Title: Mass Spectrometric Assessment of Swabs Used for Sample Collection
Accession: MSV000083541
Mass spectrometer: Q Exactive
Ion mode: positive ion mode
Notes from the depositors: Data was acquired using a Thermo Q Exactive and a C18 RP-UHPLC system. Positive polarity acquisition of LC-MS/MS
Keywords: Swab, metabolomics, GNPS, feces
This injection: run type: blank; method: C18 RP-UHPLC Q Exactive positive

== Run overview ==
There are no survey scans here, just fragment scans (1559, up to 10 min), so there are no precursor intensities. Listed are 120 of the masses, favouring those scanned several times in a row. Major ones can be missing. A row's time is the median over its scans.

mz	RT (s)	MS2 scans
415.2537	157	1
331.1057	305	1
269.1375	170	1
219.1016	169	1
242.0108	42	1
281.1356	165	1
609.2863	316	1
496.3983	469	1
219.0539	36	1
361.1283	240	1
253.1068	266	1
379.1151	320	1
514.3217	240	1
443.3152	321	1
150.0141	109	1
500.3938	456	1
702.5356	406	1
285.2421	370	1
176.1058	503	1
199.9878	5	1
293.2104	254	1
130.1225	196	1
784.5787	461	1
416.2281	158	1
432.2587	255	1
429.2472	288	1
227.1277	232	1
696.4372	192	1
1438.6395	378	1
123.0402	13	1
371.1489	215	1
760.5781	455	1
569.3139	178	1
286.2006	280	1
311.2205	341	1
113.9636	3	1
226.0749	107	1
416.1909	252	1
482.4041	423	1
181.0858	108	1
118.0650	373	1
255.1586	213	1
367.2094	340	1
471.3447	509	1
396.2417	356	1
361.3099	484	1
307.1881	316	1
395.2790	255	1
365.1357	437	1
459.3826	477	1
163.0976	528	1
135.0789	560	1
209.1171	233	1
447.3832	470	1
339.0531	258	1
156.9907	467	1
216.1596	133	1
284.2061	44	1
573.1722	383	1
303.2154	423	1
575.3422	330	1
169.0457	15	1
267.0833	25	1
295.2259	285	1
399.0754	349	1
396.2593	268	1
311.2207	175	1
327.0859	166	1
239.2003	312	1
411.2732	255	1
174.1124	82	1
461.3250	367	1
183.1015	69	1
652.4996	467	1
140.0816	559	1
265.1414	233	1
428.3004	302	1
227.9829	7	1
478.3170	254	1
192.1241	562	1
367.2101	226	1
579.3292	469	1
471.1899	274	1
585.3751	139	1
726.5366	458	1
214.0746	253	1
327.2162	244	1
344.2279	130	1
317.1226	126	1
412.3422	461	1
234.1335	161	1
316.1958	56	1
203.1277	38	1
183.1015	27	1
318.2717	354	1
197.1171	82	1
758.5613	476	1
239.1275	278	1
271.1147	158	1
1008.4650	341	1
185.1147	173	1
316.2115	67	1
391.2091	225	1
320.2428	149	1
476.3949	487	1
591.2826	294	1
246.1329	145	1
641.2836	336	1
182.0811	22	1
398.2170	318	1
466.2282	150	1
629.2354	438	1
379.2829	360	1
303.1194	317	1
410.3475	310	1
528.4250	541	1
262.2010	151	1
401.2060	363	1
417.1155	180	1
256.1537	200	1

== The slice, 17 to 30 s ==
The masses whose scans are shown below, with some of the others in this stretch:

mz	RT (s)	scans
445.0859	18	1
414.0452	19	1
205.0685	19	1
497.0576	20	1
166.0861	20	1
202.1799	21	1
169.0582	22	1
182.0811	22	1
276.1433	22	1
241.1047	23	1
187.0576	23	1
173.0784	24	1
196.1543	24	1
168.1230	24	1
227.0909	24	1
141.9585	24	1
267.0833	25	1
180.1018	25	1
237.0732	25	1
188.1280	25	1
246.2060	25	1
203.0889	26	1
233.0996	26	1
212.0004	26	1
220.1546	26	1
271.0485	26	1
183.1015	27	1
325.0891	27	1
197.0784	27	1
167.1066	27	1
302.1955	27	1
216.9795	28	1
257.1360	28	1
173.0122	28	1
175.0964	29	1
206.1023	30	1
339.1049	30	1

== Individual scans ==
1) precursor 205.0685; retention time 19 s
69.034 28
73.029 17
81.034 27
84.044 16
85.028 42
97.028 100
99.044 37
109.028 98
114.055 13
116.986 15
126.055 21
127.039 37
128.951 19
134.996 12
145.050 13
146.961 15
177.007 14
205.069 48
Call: Tentatively Mannitol, OCC(O)C(O)C(O)C(O)CO or a related isomer (C6H14O6, [M+Na]+). The call may need more than this one scan. Estimated probability 0.56.
Annotated peaks: m/z 69.034 C4H5O+ | m/z 73.029 C3H5O2+ | m/z 81.034 C5H5O+ | m/z 85.028 C4H5O2+ | m/z 97.028 C5H5O2+ | m/z 99.044 C5H7O2+ | m/z 109.028 C6H5O2+ | m/z 127.039 C6H7O3+ | m/z 145.050 C6H9O4+ | m/z 205.069 precursor

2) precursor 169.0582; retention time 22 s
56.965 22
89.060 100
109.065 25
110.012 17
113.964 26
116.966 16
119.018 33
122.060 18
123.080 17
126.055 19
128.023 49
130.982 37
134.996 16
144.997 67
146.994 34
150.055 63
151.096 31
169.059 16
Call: Small ions: 89.060 C4H9O2+. Often a marker: 89.060 (polyethylene glycol unit); isomers are possible.

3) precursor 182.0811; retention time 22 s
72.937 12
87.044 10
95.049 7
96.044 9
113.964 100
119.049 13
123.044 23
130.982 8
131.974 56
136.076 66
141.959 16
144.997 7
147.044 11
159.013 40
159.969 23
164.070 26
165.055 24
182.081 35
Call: Best ion formula, uncertain: C9H12NO3+. Some main peaks are unassigned, so the spectrum may be mixed.

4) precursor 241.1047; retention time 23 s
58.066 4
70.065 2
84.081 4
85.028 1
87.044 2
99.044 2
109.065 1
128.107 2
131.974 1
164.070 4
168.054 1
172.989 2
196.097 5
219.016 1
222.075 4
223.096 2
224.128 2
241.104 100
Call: Small ions: 87.044 C4H7O2+, 85.028 C4H5O2+, 84.081 C5H10N+, 70.065 C4H8N+, 58.066 C3H8N+. Often a marker: 84.081 (lysine or pipecolate immonium), 70.065 (proline immonium); isomers are possible.

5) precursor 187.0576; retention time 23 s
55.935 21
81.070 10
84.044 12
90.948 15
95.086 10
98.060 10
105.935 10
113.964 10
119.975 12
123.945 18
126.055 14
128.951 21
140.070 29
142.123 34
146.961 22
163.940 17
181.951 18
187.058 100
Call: Best ion formula, uncertain: C6H12NaO5+. The call may need more than this one scan. Some main peaks are unassigned, so the spectrum may be mixed.

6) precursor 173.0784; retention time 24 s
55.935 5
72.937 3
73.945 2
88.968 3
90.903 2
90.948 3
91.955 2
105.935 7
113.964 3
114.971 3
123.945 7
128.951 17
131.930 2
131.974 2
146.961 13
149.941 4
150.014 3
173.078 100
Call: Best ion formula, uncertain: C6H14NaO4+. A better scan would help confirm this.

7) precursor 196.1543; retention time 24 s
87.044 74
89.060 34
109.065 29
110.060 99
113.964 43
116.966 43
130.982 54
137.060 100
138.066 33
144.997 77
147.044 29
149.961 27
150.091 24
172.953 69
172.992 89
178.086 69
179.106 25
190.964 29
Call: Best ion formula, uncertain: C8H22NO4+. The call may need more than this one scan. Some main peaks are unassigned, so the spectrum may be mixed.

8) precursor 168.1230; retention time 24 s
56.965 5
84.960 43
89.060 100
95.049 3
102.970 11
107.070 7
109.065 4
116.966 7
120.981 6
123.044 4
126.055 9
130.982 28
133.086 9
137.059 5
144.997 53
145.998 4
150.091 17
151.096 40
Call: Tentatively Triethylene glycol, OCCOCCOCCO (C6H14O4, [M+NH4]+).

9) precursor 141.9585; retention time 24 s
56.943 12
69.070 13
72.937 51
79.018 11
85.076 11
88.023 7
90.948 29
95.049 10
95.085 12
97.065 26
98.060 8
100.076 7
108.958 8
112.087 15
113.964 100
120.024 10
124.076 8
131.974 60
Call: Reads as inorganic or metal-containing ion. Estimated probability 0.80.

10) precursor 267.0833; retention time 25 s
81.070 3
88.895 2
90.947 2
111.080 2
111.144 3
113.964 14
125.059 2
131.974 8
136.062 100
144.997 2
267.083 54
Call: Best ion formula, uncertain: C11H16NaO6+. May be an in-source fragment. Some main peaks are unassigned, so the spectrum may be mixed.

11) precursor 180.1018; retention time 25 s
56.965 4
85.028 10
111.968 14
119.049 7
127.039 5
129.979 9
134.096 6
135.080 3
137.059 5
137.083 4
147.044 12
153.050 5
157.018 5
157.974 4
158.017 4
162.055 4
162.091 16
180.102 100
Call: Mass differences fit H2O to 162.091, CH3NO to 135.080, CH2O2 to 134.096. Small ions: 135.080 C9H11O+, 134.096 C9H12N+, 85.028 C4H5O2+.

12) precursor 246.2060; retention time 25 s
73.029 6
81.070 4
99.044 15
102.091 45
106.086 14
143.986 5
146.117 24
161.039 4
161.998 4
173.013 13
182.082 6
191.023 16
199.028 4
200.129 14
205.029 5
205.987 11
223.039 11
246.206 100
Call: Ion C13H28NO3+, likely [M+H]+ of C13H27NO3; structure open. Estimated probability 0.80.
Annotated peaks: m/z 73.029 C3H5O2+ | m/z 81.070 C6H9+ | m/z 99.044 C5H7O2+ | m/z 102.091 C5H12NO+ | m/z 106.086 C4H12NO2+ | m/z 146.117 C7H16NO2+ | m/z 246.206 precursor

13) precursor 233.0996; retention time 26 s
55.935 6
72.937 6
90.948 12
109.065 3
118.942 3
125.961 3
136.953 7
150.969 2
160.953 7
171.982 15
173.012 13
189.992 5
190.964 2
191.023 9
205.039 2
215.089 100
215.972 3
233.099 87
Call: Best ion formula, uncertain: C8H18NaO6+. A better scan would help confirm this. Estimated probability 0.76.
Annotated peaks: m/z 215.089 C8H16NaO5+ loss of H2O | m/z 233.099 precursor

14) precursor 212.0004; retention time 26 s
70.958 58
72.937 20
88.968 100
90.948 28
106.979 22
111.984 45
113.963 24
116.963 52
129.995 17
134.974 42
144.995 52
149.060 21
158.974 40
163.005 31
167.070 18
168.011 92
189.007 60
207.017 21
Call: Reads as iron adduct ion (FeC7H10NO3+). Estimated probability 0.93.

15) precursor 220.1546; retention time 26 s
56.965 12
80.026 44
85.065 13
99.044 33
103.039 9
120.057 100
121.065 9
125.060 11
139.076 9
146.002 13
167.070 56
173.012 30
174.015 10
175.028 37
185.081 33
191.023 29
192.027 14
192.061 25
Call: Small ions: 103.039 C4H7O3+, 85.065 C5H9O+.

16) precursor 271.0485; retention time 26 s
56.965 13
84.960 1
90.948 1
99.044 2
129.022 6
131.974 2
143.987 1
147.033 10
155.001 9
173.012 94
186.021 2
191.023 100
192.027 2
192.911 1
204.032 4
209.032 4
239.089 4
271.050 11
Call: Reads as metal adduct ion. Estimated probability 0.67.

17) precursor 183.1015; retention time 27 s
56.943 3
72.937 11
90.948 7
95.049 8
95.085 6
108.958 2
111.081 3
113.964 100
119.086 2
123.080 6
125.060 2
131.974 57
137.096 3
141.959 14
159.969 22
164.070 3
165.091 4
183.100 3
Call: Reads as inorganic or metal-containing ion. Estimated probability 0.80.

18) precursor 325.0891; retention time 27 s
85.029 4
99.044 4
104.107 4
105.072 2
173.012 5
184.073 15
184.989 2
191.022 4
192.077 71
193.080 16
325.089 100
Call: Best ion formula, uncertain: C13H18NaO8+. A better scan would help confirm this.

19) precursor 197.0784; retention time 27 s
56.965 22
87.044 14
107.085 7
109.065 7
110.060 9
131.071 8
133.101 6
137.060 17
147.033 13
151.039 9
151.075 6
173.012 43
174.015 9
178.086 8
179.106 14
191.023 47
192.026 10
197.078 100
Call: Ion formula C8H14NaO4+; adduct and structure open. This ion alone may not settle the call.

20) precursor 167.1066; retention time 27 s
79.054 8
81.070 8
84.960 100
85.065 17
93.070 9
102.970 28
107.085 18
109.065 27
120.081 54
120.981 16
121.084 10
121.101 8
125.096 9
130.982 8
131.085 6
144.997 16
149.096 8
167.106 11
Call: Mass differences fit C2H4O2 to 107.085. Small ions: 149.096 C10H13O+, 125.096 C8H13O+, 121.101 C9H13+, 120.081 C8H10N+, 109.065 C7H9O+, 107.085 C8H11+, 93.070 C7H9+, 85.065 C5H9O+, 81.070 C6H9+, 79.054 C6H7+. Often a marker: 120.081 (phenylalanine immonium); isomers are possible.

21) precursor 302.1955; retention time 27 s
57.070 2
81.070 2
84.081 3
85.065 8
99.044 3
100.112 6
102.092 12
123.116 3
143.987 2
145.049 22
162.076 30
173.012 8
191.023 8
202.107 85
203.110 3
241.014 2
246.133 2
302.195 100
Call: Likely CC1(C)CC(O)CC(C)(C)N1CCOC(=O)CCC(=O)O (C15H27NO5, [M+H]+). Estimated probability 0.72.
Chance of each structure for C15H27NO5 [M+H]+: CC1(C)CC(O)CC(C)(C)N1CCOC(=O)CCC(=O)O: 72% | other: 28%
Annotated peaks: m/z 85.065 C5H9O+ | m/z 100.112 C6H14N+ | m/z 102.092 C5H12NO+ | m/z 145.049 C6H9O4+ (piece *CCOC(=O)CCC(=O)O) | m/z 162.076 C6H12NO4+ | m/z 202.107 C9H16NO4+ | m/z 302.195 precursor

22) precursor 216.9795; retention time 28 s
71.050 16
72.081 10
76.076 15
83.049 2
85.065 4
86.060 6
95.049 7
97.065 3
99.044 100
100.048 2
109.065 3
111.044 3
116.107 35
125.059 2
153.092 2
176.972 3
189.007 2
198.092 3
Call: Unassigned.

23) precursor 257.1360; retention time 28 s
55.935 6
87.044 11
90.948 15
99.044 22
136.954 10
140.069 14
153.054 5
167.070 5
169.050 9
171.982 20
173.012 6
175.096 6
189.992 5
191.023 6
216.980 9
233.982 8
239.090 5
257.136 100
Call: Small ions: 87.044 C4H7O2+.

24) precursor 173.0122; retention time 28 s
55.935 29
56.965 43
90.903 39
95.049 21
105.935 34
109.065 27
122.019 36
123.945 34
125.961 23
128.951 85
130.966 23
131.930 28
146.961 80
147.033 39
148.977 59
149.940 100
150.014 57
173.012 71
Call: Reads as inorganic or metal-containing ion. Estimated probability 0.65.

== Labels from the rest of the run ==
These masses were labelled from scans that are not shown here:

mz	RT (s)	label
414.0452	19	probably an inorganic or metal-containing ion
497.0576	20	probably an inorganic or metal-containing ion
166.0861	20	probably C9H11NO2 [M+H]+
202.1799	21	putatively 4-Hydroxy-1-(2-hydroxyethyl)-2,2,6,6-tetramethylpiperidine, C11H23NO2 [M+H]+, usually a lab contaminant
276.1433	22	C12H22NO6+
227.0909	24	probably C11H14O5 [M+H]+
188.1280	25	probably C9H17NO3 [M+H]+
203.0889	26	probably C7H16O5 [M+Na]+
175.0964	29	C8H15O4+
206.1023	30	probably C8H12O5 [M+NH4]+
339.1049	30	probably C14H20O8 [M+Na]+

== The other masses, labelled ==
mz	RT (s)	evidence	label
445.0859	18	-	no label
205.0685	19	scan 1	tentatively Mannitol or an isomer, C6H14O6 [M+Na]+
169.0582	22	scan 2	no label
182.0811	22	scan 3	tentatively C9H12NO3+ (the spectrum may be mixed)
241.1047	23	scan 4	no label
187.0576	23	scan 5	tentatively C6H12NaO5+ (the spectrum may be mixed)
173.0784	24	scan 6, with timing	probably [M+Na]+ of the molecule that gives 168.1230 (tentatively Triethylene glycol), usually a lab contaminant
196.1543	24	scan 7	tentatively C8H22NO4+ (the spectrum may be mixed)
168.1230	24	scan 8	tentatively Triethylene glycol, C6H14O4 [M+NH4]+, usually a lab contaminant
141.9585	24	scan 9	probably an inorganic or metal-containing ion
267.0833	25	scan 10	tentatively C11H16NaO6+ (the spectrum may be mixed)
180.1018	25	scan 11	no label
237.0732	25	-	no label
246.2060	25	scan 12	probably C13H27NO3 [M+H]+
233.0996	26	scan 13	tentatively C8H18NaO6+
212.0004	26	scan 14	probably an iron adduct ion
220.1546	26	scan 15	no label
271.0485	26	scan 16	probably a metal adduct ion
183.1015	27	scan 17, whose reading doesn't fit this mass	no label
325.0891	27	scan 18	tentatively C13H18NaO8+
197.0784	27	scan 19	probably C8H14NaO4+
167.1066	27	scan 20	no label
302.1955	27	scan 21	likely CC1(C)CC(O)CC(C)(C)N1CCOC(=O)CCC(=O)O, C15H27NO5 [M+H]+, usually a lab contaminant
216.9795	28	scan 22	no label
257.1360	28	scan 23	no label
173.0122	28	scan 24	probably an inorganic or metal-containing ion

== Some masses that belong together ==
- At 24 s, 2 masses probably come from one molecule, tentatively Triethylene glycol (C6H14O4), usually a lab contaminant: 168.1230 [M+NH4]+ and 173.0784 [M+Na]+.